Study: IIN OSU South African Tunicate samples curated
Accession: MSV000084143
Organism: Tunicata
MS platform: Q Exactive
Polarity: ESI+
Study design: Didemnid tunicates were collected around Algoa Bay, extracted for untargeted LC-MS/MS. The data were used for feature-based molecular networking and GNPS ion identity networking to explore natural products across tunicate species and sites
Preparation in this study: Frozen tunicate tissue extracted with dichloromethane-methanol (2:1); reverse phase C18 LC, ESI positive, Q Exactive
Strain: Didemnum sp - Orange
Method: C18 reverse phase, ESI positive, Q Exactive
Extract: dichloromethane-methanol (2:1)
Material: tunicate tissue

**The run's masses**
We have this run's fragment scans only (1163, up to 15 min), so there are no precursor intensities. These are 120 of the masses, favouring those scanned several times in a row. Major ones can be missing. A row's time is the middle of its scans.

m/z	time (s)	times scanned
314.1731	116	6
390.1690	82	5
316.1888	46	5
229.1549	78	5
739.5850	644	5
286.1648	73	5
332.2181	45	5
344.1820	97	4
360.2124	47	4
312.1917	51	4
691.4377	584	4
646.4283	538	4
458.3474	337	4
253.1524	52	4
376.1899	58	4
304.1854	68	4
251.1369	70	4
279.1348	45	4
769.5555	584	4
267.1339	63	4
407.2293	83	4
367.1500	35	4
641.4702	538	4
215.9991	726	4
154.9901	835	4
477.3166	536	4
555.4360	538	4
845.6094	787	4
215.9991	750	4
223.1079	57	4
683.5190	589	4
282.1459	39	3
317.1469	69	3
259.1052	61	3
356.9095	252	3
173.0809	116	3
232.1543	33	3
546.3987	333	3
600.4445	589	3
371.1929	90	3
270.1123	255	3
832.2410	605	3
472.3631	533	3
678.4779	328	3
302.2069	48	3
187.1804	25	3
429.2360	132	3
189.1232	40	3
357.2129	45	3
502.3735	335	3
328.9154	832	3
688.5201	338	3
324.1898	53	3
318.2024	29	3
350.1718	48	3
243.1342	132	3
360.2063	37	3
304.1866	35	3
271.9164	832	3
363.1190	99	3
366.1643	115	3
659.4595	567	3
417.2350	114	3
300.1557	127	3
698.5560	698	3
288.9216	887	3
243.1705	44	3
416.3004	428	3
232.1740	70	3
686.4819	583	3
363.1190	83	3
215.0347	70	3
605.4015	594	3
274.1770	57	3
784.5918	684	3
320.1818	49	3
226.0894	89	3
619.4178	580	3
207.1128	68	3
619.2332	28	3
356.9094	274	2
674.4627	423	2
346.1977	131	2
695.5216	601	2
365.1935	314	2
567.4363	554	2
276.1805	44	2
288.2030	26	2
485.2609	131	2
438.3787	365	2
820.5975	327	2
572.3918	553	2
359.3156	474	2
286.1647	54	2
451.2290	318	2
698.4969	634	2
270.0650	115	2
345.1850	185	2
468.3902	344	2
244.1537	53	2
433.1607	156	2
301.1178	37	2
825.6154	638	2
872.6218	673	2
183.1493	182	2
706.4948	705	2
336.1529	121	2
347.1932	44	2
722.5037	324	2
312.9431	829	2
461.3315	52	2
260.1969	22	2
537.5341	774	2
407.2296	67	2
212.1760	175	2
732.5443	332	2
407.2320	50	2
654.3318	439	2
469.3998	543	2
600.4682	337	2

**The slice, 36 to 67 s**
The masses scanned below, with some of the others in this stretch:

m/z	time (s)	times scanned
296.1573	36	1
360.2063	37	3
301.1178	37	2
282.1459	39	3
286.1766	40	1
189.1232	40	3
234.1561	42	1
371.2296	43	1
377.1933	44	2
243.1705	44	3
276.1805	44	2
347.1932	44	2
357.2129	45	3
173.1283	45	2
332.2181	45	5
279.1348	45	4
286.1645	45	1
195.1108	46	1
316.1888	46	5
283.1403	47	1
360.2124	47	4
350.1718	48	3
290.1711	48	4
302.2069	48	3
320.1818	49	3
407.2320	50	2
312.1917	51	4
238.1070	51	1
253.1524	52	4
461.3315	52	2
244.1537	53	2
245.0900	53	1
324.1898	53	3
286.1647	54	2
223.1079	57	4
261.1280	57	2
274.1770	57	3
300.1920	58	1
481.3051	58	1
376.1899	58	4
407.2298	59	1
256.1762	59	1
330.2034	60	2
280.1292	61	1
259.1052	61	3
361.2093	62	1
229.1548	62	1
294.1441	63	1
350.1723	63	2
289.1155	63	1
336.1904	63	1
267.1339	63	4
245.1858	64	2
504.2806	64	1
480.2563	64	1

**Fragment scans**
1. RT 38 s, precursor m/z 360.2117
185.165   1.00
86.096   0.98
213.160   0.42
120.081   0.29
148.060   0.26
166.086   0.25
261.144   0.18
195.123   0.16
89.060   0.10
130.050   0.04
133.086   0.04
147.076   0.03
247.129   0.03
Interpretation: Likely formula C16H29N3O6 ([M+H]+, ion C16H30N3O6+).
Structure candidates for C16H29N3O6 [M+H]+, most likely first:
  Leu-Val-Glu, CC(C)CC(N)C(=O)NC(C(=O)NC(CCC(=O)O)C(=O)O)C(C)C (0.18)
  Ile-Val-Glu, CCC(C)C(N)C(=O)NC(C(=O)NC(CCC(=O)O)C(=O)O)C(C)C (0.09)
  Val-Leu-Glu, CC(C)CC(NC(=O)C(N)C(C)C)C(=O)NC(CCC(=O)O)C(=O)O (0.04)
  not listed (0.69)
Peaks:
  86.096 C5H12N+
  89.060 C4H9O2+
  120.081 C8H10N+
  130.050 C5H8NO3+
  133.086 C6H13O3+
  148.060 C5H10NO4+
  166.086 C9H12NO2+ (C7H18N2O4 lost)
  185.165 C10H21N2O+ (C6H9NO5 lost)
  195.123 C8H19O5+ (C8H11N3O lost)
  213.160 C11H21N2O2+ (C5H9NO4 lost)
  261.144 C11H21N2O5+ (C5H9NO lost)

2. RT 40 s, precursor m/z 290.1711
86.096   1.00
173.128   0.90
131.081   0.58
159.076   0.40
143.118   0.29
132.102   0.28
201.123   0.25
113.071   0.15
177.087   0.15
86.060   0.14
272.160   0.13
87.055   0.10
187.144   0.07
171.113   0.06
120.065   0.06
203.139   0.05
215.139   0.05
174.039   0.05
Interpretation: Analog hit: Ser-Ile | CCC(C)C(NC(=O)C(N)CO)C(=O)O | [M+H]+ | delta +71.0371 | +C3H5NO. 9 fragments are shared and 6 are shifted. Ion C12H24N3O5+, neutral C12H23N3O5. The formula is firmer than the structure.
Peaks:
  86.096 C5H12N+
  87.055 C3H7N2O+
  120.065 C4H10NO3+ (C8H14N2O2 lost)
  131.081 C5H11N2O2+ (C7H13NO3 lost)
  132.102 C6H14NO2+ (C6H10N2O3 lost)
  143.118 C7H15N2O+ (C5H9NO4 lost)
  159.076 C6H11N2O3+ (C6H13NO2 lost)
  171.113 C8H15N2O2+ (C4H9NO3 lost)
  173.128 C8H17N2O2+ (C4H7NO3 lost)
  201.123 C9H17N2O3+ (C3H7NO2 lost)
  203.139 C9H19N2O3+ (C3H5NO2 lost)
  215.139 C10H19N2O3+ (C2H5NO2 lost)
  272.160 C12H22N3O4+ (H2O lost)

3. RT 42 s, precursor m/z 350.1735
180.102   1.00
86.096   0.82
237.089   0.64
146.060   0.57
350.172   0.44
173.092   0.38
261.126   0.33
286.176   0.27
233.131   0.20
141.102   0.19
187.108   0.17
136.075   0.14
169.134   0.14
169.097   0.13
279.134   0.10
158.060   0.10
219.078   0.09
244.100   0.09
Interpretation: Likely formula C14H27N3O5S ([M+H]+, ion C14H28N3O5S+). A better scan would help confirm this.
Peaks:
  86.096 C5H12N+
  136.075 C8H10NO+
  141.102 C7H13N2O+
  146.060 C9H8NO+
  158.060 C10H8NO+
  169.097 C8H13N2O2+ (C6H15NO3S lost)
  169.134 C9H17N2O+ (C5H11NO4S lost)
  173.092 C7H13N2O3+ (C7H15NO2S lost)
  180.102 C10H14NO2+
  187.108 C8H15N2O3+ (C6H13NO2S lost)
  233.131 C10H21N2O2S+ (C4H7NO3 lost)
  237.089 C8H17N2O4S+ (C6H11NO lost)
  244.100 C11H18NO3S+ (C3H10N2O2 lost)
  261.126 C11H21N2O3S+ (C3H7NO2 lost)
  286.176 C13H24N3O4+ (CH4OS lost)
  350.172 precursor

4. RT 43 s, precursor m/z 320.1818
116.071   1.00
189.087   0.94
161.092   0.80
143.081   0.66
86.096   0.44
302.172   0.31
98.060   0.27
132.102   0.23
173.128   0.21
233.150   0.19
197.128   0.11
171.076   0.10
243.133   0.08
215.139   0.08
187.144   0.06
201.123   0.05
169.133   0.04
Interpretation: Likely formula C13H25N3O6 ([M+H]+, ion C13H26N3O6+).
Peaks:
  86.096 C5H12N+
  98.060 C5H8NO+
  116.071 C5H10NO2+
  132.102 C6H14NO2+ (C7H12N2O4 lost)
  143.081 C6H11N2O2+ (C7H15NO4 lost)
  161.092 C6H13N2O3+ (C7H13NO3 lost)
  169.133 C9H17N2O+ (C4H9NO5 lost)
  171.076 C7H11N2O3+ (C6H15NO3 lost)
  173.128 C8H17N2O2+ (C5H9NO4 lost)
  187.144 C9H19N2O2+ (C4H7NO4 lost)
  189.087 C7H13N2O4+ (C6H13NO2 lost)
  197.128 C10H17N2O2+ (C3H9NO4 lost)
  201.123 C9H17N2O3+ (C4H9NO3 lost)
  215.139 C10H19N2O3+ (C3H7NO3 lost)
  233.150 C10H21N2O4+ (C3H5NO2 lost)
  243.133 C11H19N2O4+ (C2H7NO2 lost)
  302.172 C13H24N3O5+ (H2O lost)

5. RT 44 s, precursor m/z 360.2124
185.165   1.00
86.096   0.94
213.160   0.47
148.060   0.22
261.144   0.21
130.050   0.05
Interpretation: Likely formula C16H29N3O6 ([M+H]+, ion C16H30N3O6+). Likely class: Polypeptides.
Structure candidates for C16H29N3O6 [M+H]+, most likely first:
  Leu-Val-Glu, CC(C)CC(N)C(=O)NC(C(=O)NC(CCC(=O)O)C(=O)O)C(C)C (0.18)
  Ile-Val-Glu, CCC(C)C(N)C(=O)NC(C(=O)NC(CCC(=O)O)C(=O)O)C(C)C (0.09)
  Val-Leu-Glu, CC(C)CC(NC(=O)C(N)C(C)C)C(=O)NC(CCC(=O)O)C(=O)O (0.04)
  not listed (0.69)
Peaks:
  86.096 C5H12N+
  130.050 C5H8NO3+
  148.060 C5H10NO4+
  185.165 C10H21N2O+ (C6H9NO5 lost)
  213.160 C11H21N2O2+ (C5H9NO4 lost)
  261.144 C11H21N2O5+ (C5H9NO lost)

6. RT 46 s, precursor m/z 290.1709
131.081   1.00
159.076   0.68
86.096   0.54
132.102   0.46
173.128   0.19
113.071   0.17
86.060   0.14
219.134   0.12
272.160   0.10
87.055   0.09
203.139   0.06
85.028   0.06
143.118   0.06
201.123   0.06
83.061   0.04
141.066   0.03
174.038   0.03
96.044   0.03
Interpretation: Likely formula C12H23N3O5 ([M+H]+, ion C12H24N3O5+).
Structure candidates for C12H23N3O5 [M+H]+, most likely first:
  Gly-Thr-Leu, CC(C)CC(NC(=O)C(NC(=O)CN)C(C)O)C(=O)O (0.12)
  Ser-Ala-Leu, CC(C)CC(NC(=O)C(C)NC(=O)C(N)CO)C(=O)O (0.03)
  not listed (0.85)
Peaks:
  85.028 C4H5O2+
  86.060 C4H8NO+
  86.096 C5H12N+
  87.055 C3H7N2O+
  113.071 C5H9N2O+ (C7H15NO4 lost)
  131.081 C5H11N2O2+ (C7H13NO3 lost)
  132.102 C6H14NO2+ (C6H10N2O3 lost)
  143.118 C7H15N2O+ (C5H9NO4 lost)
  159.076 C6H11N2O3+ (C6H13NO2 lost)
  173.128 C8H17N2O2+ (C4H7NO3 lost)
  201.123 C9H17N2O3+ (C3H7NO2 lost)
  203.139 C9H19N2O3+ (C3H5NO2 lost)
  219.134 C9H19N2O4+ (C3H5NO lost)
  272.160 C12H22N3O4+ (H2O lost)

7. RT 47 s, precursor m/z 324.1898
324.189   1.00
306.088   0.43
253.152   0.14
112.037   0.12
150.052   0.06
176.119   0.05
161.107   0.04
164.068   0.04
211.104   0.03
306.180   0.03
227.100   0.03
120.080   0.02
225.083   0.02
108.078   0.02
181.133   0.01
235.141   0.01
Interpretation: The ion is C14H27N3NaO4+. This ion alone may not settle the call.

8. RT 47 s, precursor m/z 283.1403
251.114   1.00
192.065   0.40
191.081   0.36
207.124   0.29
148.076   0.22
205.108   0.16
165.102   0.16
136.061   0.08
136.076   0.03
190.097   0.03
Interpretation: Tentative composition C12H19N4O4+.
Structure candidates for C12H18N4O4 [M+H]+, most likely first:
  COC(=O)N1CCc2c(nc(N(C)CCO)[nH]c2=O)C1 (0.10)
  not listed (0.90)
Peaks:
  136.061 C4H10NO4+ (C8H9N3 lost)
  148.076 C9H10NO+ (C3H9N3O3 lost)
  165.102 C9H13N2O+ (C3H6N2O3 lost)
  191.081 C10H11N2O2+ (C2H8N2O2 lost)
  192.065 C10H10NO3+ (C2H9N3O lost)
  205.108 C10H13N4O+ (C2H6O3 lost)
  207.124 C10H15N4O+ (C2H4O3 lost)
  251.114 C11H15N4O3+ (CH4O lost)

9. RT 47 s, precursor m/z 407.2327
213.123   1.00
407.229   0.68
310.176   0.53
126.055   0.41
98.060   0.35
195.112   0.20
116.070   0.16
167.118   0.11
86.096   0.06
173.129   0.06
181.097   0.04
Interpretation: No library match. Tentative formulas, best first: C17H35N4O5S+, score 0.09. Low-mass fragments fit 116.070 C5H10NO2+, 86.096 C5H12N+.

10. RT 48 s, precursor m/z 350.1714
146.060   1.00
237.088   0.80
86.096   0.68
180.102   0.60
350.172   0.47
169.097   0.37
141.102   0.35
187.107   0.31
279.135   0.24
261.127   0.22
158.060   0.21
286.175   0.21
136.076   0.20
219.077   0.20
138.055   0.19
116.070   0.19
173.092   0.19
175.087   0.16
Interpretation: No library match. Tentative formulas, best first: C17H24N3O5+, score 0.68. Top candidate: [M+H]+ of C17H23N3O5. If C17H24N3O5+: fragments: 279.135 C14H19N2O4+, 237.088 C11H13N2O4+, 219.077 C11H11N2O3+, 187.107 C8H15N2O3+, 180.102 C10H14NO2+, 175.087 C10H11N2O+, 173.092 C7H13N2O3+, 169.097 C8H13N2O2+, 158.060 C10H8NO+, 146.060 C9H8NO+, 141.102 C7H13N2O+, 138.055 C7H8NO2+, 136.076 C8H10NO+, 116.070 C5H10NO2+, 86.096 C5H12N+.

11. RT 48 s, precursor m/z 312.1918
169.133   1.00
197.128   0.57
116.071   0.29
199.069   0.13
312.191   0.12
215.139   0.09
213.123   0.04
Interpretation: Likely formula C15H25N3O4 ([M+H]+, ion C15H26N3O4+).
Structure candidates for C15H25N3O4 [M+H]+, most likely first:
  Pro-Val-Pro, CC(C)C(NC(=O)C1CCCN1)C(=O)N1CCCC1C(=O)O (0.48)
  Val-pro-pro, CC(C)C(N)C(=O)N1CCCC1C(=O)N1CCCC1C(=O)O (0.11)
  not listed (0.41)
Peaks:
  116.071 C5H10NO2+ (C10H16N2O2 lost)
  169.133 C9H17N2O+ (C6H9NO3 lost)
  197.128 C10H17N2O2+ (C5H9NO2 lost)
  213.123 C10H17N2O3+ (C5H9NO lost)
  215.139 C10H19N2O3+ (C5H7NO lost)
  312.191 precursor

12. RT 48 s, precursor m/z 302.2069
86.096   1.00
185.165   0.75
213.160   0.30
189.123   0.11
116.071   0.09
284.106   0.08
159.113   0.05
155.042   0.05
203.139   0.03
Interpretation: Likely formula C14H27N3O4 ([M+H]+, ion C14H28N3O4+).
Peaks:
  86.096 C5H12N+
  116.071 C5H10NO2+ (C9H18N2O2 lost)
  159.113 C7H15N2O2+ (C7H13NO2 lost)
  185.165 C10H21N2O+ (C4H7NO3 lost)
  189.123 C8H17N2O3+ (C6H11NO lost)
  213.160 C11H21N2O2+ (C3H7NO2 lost)

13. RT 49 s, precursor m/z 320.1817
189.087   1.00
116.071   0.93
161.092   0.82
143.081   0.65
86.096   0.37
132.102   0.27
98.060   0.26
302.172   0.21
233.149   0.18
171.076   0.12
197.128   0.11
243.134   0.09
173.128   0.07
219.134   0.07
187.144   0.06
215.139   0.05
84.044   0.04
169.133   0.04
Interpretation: Likely formula C13H25N3O6 ([M+H]+, ion C13H26N3O6+).
Peaks:
  86.096 C5H12N+
  98.060 C5H8NO+
  116.071 C5H10NO2+
  132.102 C6H14NO2+ (C7H12N2O4 lost)
  143.081 C6H11N2O2+ (C7H15NO4 lost)
  161.092 C6H13N2O3+ (C7H13NO3 lost)
  171.076 C7H11N2O3+ (C6H15NO3 lost)
  173.128 C8H17N2O2+ (C5H9NO4 lost)
  187.144 C9H19N2O2+ (C4H7NO4 lost)
  189.087 C7H13N2O4+ (C6H13NO2 lost)
  197.128 C10H17N2O2+ (C3H9NO4 lost)
  215.139 C10H19N2O3+ (C3H7NO3 lost)
  219.134 C9H19N2O4+ (C4H7NO2 lost)
  233.149 C10H21N2O4+ (C3H5NO2 lost)
  243.134 C11H19N2O4+ (C2H7NO2 lost)
  302.172 C13H24N3O5+ (H2O lost)

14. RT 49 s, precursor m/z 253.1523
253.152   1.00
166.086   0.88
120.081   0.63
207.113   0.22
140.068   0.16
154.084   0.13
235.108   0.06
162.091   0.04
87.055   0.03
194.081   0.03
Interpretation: Likely formula C11H22N2O3 ([M+Na]+, ion C11H22N2NaO3+).
Peaks:
  120.081 C8H10N+
  140.068 C5H11NNaO2+ (C6H11NO lost)
  154.084 C6H13NNaO2+ (C5H9NO lost)
  162.091 C10H12NO+
  166.086 C9H12NO2+
  253.152 precursor

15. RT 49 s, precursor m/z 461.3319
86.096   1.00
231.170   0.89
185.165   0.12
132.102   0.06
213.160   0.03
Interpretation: Comes out with scan 14, and together they fit one molecule, C11H22N2O3, as [M+Na]+ there and [2M+H]+ here. That would make the ion C22H45N4O6+.
Peaks:
  86.096 C5H12N+
  132.102 C6H14NO2+
  185.165 C10H21N2O+
  231.170 C11H23N2O3+

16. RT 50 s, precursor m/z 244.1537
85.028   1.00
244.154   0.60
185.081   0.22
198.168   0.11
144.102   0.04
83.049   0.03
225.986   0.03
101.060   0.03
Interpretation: [M]+ of CAR 5:1, C12H22NO4; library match, given at the level the spectrum supports.
Peaks:
  83.049 C5H7O+ (C7H15NO3 lost)
  85.028 C4H5O2+ (C8H17NO2 lost)
  101.060 C5H9O2+ (C7H13NO2 lost)
  144.102 C7H14NO2+ (C5H8O2 lost)
  185.081 C9H13O4+ (C3H9N lost)
  244.154 precursor

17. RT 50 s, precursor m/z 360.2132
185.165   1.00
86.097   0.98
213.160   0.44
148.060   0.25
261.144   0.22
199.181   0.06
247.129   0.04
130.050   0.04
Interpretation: Likely formula C16H29N3O6 ([M+H]+, ion C16H30N3O6+).
Structure candidates for C16H29N3O6 [M+H]+, most likely first:
  Leu-Val-Glu, CC(C)CC(N)C(=O)NC(C(=O)NC(CCC(=O)O)C(=O)O)C(C)C (0.18)
  Ile-Val-Glu, CCC(C)C(N)C(=O)NC(C(=O)NC(CCC(=O)O)C(=O)O)C(C)C (0.09)
  Val-Leu-Glu, CC(C)CC(NC(=O)C(N)C(C)C)C(=O)NC(CCC(=O)O)C(=O)O (0.04)
  not listed (0.69)
Peaks:
  86.097 C5H12N+
  148.060 C5H10NO4+
  185.165 C10H21N2O+ (C6H9NO5 lost)
  199.181 C11H23N2O+ (C5H7NO5 lost)
  213.160 C11H21N2O2+ (C5H9NO4 lost)
  261.144 C11H21N2O5+ (C5H9NO lost)

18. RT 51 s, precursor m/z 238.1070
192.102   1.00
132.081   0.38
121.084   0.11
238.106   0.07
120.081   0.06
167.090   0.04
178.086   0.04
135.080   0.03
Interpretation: Likely formula C12H15NO4 ([M+H]+, ion C12H16NO4+).
Structure candidates for C12H15NO4 [M+H]+, most likely first:
  2-(2-carboxyethylamino)-3-phenylpropanoic acid, O=C(O)CCNC(Cc1ccccc1)C(=O)O (in silico) (0.22)
  not listed (0.78)
Peaks:
  120.081 C8H10N+ (C4H6O4 lost)
  132.081 C9H10N+ (C3H6O4 lost)
  192.102 C11H14NO2+ (CH2O2 lost)
  238.106 precursor

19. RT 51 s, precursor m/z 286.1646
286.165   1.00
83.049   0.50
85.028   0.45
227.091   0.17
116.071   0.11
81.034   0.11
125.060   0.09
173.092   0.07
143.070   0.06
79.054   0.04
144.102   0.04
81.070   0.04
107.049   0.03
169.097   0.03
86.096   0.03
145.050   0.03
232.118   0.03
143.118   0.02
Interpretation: acylcarnitine; CAR 7:2;O; C14H23NO5; [M+H]+. The places of the oxygens and of any double bond are not determined.
Peaks:
  79.054 C6H7+
  81.034 C5H5O+
  81.070 C6H9+
  83.049 C5H7O+
  85.028 C4H5O2+
  86.096 C5H12N+
  107.049 C7H7O+ (C7H17NO4 lost)
  116.071 C5H10NO2+ (C9H14O3 lost)
  125.060 C7H9O2+ (C7H15NO3 lost)
  143.070 C7H11O3+ (C7H13NO2 lost)
  144.102 C7H14NO2+ (C7H10O3 lost)
  145.050 C6H9O4+ (C8H15NO lost)
  227.091 C11H15O5+ (C3H9N lost)
  232.118 C10H18NO5+ (C4H6 lost)
  286.165 precursor

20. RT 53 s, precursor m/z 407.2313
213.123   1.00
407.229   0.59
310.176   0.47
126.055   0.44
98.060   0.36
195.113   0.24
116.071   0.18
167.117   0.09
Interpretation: Likely formula C20H30N4O5 ([M+H]+, ion C20H31N4O5+).
Structure candidates for C20H30N4O5 [M+H]+, most likely first:
  O=C(O)C1CCCN1C(=O)C1CCCN1C(=O)C1CCCN1C(=O)C1CCCN1 (in silico) (0.22)
  O=C(OC(=O)C1CCCN1C(=O)C1CCCN1)C1CCCN1C(=O)C1CCCN1 (0.04)
  not listed (0.74)
Peaks:
  98.060 C5H8NO+
  116.071 C5H10NO2+
  126.055 C6H8NO2+
  167.117 C9H15N2O+
  195.113 C10H15N2O2+
  213.123 C10H17N2O3+ (C10H14N2O2 lost)
  310.176 C15H24N3O4+ (C5H7NO lost)
  407.229 precursor

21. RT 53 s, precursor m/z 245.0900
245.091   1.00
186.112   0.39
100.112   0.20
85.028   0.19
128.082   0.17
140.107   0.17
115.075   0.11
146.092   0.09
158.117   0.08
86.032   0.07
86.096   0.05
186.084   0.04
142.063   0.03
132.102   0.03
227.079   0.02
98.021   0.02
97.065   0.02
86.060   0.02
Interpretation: The ion is C11H14N2NaO3+. This ion alone may not settle the call.

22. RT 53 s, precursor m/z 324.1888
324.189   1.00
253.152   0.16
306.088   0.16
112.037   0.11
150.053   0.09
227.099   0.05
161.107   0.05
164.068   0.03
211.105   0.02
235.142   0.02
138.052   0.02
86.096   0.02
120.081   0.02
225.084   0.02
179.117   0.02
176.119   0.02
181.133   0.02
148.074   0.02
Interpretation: Comes out with scan 12, and together they fit one molecule, C14H27N3O4, as [M+H]+ there and [M+Na]+ here. That would make the ion C14H27N3NaO4+.
Peaks:
  86.096 C5H12N+
  112.037 C3H7NNaO2+
  120.081 C8H10N+
  150.053 C6H9NNaO2+ (C8H18N2O2 lost)
  161.107 C10H13N2+
  164.068 C7H11NNaO2+ (C7H16N2O2 lost)
  176.119 C10H14N3+
  179.117 C10H15N2O+
  181.133 C10H17N2O+ (C4H10NNaO3 lost)
  211.105 C8H16N2NaO3+ (C6H11NO lost)
  225.084 C8H14N2NaO4+ (C6H13N lost)
  227.099 C8H16N2NaO4+ (C6H11N lost)
  235.142 C11H20N2NaO2+ (C3H7NO2 lost)
  253.152 C11H22N2NaO3+ (C3H5NO lost)
  324.189 precursor

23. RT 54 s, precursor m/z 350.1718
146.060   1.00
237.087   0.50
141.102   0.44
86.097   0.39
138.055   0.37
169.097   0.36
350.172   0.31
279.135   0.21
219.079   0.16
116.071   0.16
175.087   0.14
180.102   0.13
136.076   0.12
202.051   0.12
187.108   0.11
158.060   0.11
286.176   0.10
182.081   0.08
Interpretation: Tentative composition C14H28N3O5S+. A better scan would help confirm this.
Peaks:
  86.097 C5H12N+
  116.071 C5H10NO2+
  136.076 C8H10NO+
  138.055 C7H8NO2+
  141.102 C7H13N2O+
  146.060 C9H8NO+
  158.060 C10H8NO+
  169.097 C8H13N2O2+ (C6H15NO3S lost)
  175.087 C10H11N2O+
  180.102 C10H14NO2+
  182.081 C9H12NO3+
  187.108 C8H15N2O3+ (C6H13NO2S lost)
  219.079 C8H15N2O3S+ (C6H13NO2 lost)
  286.176 C13H24N3O4+ (CH4OS lost)
  350.172 precursor

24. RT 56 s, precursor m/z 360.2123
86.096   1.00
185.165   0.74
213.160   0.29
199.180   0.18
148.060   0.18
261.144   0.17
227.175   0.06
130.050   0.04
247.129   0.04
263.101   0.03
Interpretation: Likely formula C16H29N3O6 ([M+H]+, ion C16H30N3O6+).
Structure candidates for C16H29N3O6 [M+H]+, most likely first:
  Leu-Val-Glu, CC(C)CC(N)C(=O)NC(C(=O)NC(CCC(=O)O)C(=O)O)C(C)C (0.18)
  Ile-Val-Glu, CCC(C)C(N)C(=O)NC(C(=O)NC(CCC(=O)O)C(=O)O)C(C)C (0.09)
  Val-Leu-Glu, CC(C)CC(NC(=O)C(N)C(C)C)C(=O)NC(CCC(=O)O)C(=O)O (0.04)
  not listed (0.69)
Peaks:
  86.096 C5H12N+
  130.050 C5H8NO3+
  148.060 C5H10NO4+
  185.165 C10H21N2O+ (C6H9NO5 lost)
  199.180 C11H23N2O+ (C5H7NO5 lost)
  213.160 C11H21N2O2+ (C5H9NO4 lost)
  227.175 C12H23N2O2+ (C4H7NO4 lost)
  247.129 C10H19N2O5+ (C6H11NO lost)
  261.144 C11H21N2O5+ (C5H9NO lost)

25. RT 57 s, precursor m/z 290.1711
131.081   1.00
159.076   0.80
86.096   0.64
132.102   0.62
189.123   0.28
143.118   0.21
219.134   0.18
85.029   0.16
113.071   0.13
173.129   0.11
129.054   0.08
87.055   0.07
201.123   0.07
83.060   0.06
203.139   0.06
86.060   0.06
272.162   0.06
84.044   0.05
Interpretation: Likely formula C12H23N3O5 ([M+H]+, ion C12H24N3O5+).
Structure candidates for C12H23N3O5 [M+H]+, most likely first:
  Thr-Gly-Leu, CC(C)CC(NC(=O)CNC(=O)C(N)C(C)O)C(=O)O (0.06)
  Thr-Gly-Ile, CCC(C)C(NC(=O)CNC(=O)C(N)C(C)O)C(=O)O (0.04)
  not listed (0.90)
Peaks:
  83.060 C4H7N2+
  84.044 C4H6NO+
  85.029 C4H5O2+
  86.060 C4H8NO+
  86.096 C5H12N+
  87.055 C3H7N2O+
  113.071 C5H9N2O+ (C7H15NO4 lost)
  129.054 C6H9O3+ (C6H15N3O2 lost)
  131.081 C5H11N2O2+ (C7H13NO3 lost)
  132.102 C6H14NO2+ (C6H10N2O3 lost)
  143.118 C7H15N2O+ (C5H9NO4 lost)
  159.076 C6H11N2O3+ (C6H13NO2 lost)
  173.129 C8H17N2O2+ (C4H7NO3 lost)
  189.123 C8H17N2O3+ (C4H7NO2 lost)
  201.123 C9H17N2O3+ (C3H7NO2 lost)
  203.139 C9H19N2O3+ (C3H5NO2 lost)
  219.134 C9H19N2O4+ (C3H5NO lost)
  272.162 C12H22N3O4+ (H2O lost)

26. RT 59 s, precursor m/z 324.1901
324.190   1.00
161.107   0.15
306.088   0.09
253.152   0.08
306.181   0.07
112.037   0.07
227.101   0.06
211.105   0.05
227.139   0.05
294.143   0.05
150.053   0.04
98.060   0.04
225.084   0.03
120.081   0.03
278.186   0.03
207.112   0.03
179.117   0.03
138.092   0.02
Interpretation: Appears at about the same time as scan 12, and the two masses fit one molecule, C14H27N3O4, as [M+H]+ there and [M+Na]+ here. The ion is then C14H27N3NaO4+.
Peaks:
  98.060 C5H8NO+
  112.037 C3H7NNaO2+
  120.081 C8H10N+
  138.092 C8H12NO+ (C6H15N2NaO3 lost)
  150.053 C6H9NNaO2+ (C8H18N2O2 lost)
  161.107 C10H13N2+
  179.117 C10H15N2O+
  207.112 C11H15N2O2+
  211.105 C8H16N2NaO3+ (C6H11NO lost)
  225.084 C8H14N2NaO4+ (C6H13N lost)
  227.101 C8H16N2NaO4+ (C6H11N lost)
  227.139 C11H19N2O3+ (C3H8NNaO lost)
  253.152 C11H22N2NaO3+ (C3H5NO lost)
  294.143 C12H21N3NaO4+ (C2H6 lost)
  324.190 precursor

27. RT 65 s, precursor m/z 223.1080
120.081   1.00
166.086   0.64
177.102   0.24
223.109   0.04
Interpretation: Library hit: Glycyl-L-phenylalanine; C11H14N2O3; [M+H]+; NCC(=O)NC(Cc1ccccc1)C(=O)O.
Peaks:
  120.081 C8H10N+ phenylalanine immonium
  166.086 C9H12NO2+ (C2H3NO lost)
  177.102 C10H13N2O+ (CH2O2 lost)
  223.109 precursor

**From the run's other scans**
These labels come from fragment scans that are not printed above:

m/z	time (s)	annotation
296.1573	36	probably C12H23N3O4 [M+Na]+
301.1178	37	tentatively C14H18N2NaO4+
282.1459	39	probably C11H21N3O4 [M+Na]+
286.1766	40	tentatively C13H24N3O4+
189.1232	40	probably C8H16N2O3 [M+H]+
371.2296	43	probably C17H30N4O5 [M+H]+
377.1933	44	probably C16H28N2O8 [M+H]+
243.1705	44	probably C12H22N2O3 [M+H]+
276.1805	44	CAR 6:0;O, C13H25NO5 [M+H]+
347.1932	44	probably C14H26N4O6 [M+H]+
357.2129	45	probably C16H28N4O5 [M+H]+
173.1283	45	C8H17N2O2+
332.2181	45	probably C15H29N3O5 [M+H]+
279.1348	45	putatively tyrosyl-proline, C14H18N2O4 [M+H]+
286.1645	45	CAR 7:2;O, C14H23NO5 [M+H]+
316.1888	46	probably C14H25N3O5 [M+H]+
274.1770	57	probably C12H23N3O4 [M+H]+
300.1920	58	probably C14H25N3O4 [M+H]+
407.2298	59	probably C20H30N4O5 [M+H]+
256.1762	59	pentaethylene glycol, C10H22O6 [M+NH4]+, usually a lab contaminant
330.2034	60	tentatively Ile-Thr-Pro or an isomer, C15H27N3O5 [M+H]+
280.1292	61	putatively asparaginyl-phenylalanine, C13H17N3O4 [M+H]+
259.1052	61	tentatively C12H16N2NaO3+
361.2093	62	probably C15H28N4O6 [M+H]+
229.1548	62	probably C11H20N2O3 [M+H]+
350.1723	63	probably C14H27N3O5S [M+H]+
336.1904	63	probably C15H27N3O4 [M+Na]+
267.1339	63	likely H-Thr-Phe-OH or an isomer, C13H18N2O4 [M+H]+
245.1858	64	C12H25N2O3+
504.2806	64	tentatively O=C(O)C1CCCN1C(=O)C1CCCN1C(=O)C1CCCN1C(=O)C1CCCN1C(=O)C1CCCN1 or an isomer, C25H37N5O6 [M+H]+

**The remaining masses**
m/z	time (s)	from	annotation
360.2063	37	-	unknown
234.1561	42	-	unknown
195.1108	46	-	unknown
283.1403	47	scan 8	tentatively C12H19N4O4+
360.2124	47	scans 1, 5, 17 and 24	probably C16H29N3O6 [M+H]+
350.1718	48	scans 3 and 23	probably C14H27N3O5S [M+H]+
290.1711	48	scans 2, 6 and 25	probably C12H23N3O5 [M+H]+
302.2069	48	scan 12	probably C14H27N3O4 [M+H]+
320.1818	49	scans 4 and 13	probably C13H25N3O6 [M+H]+
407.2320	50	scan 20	probably C20H30N4O5 [M+H]+
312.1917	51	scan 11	probably C15H25N3O4 [M+H]+
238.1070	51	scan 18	probably C12H15NO4 [M+H]+
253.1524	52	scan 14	probably C11H22N2O3 [M+Na]+
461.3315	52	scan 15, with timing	probably [2M+H]+ of the molecule that gives 253.1524 (C11H22N2O3)
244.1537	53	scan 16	putatively CAR 5:1, C12H22NO4 [M]+
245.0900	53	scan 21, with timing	probably [M+Na]+ of the molecule that gives 223.1079 (putatively Glycyl-L-phenylalanine)
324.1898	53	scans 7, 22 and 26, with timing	probably [M+Na]+ of the molecule that gives 302.2069 (C14H27N3O4)
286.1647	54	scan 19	CAR 7:2;O, C14H23NO5 [M+H]+
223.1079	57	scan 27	putatively Glycyl-L-phenylalanine, C11H14N2O3 [M+H]+
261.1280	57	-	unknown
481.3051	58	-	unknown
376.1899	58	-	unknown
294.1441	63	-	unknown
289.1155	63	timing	probably [M+Na]+ of the molecule that gives 267.1339 (likely H-Thr-Phe-OH or an isomer)
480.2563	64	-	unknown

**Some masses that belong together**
- At 48 s, 2 masses probably come from one molecule, C14H27N3O4: 302.2069 [M+H]+ and 324.1898 [M+Na]+.
- At 52 s, 2 masses probably come from one molecule, C11H22N2O3: 253.1524 [M+Na]+ and 461.3315 [2M+H]+.
- At 57 s, 2 masses probably come from one molecule, putatively Glycyl-L-phenylalanine (C11H14N2O3): 223.1079 [M+H]+ and 245.0900 [M+Na]+.
- At 63 s, 2 masses probably come from one molecule, likely H-Thr-Phe-OH or an isomer (C13H18N2O4): 267.1339 [M+H]+ and 289.1155 [M+Na]+.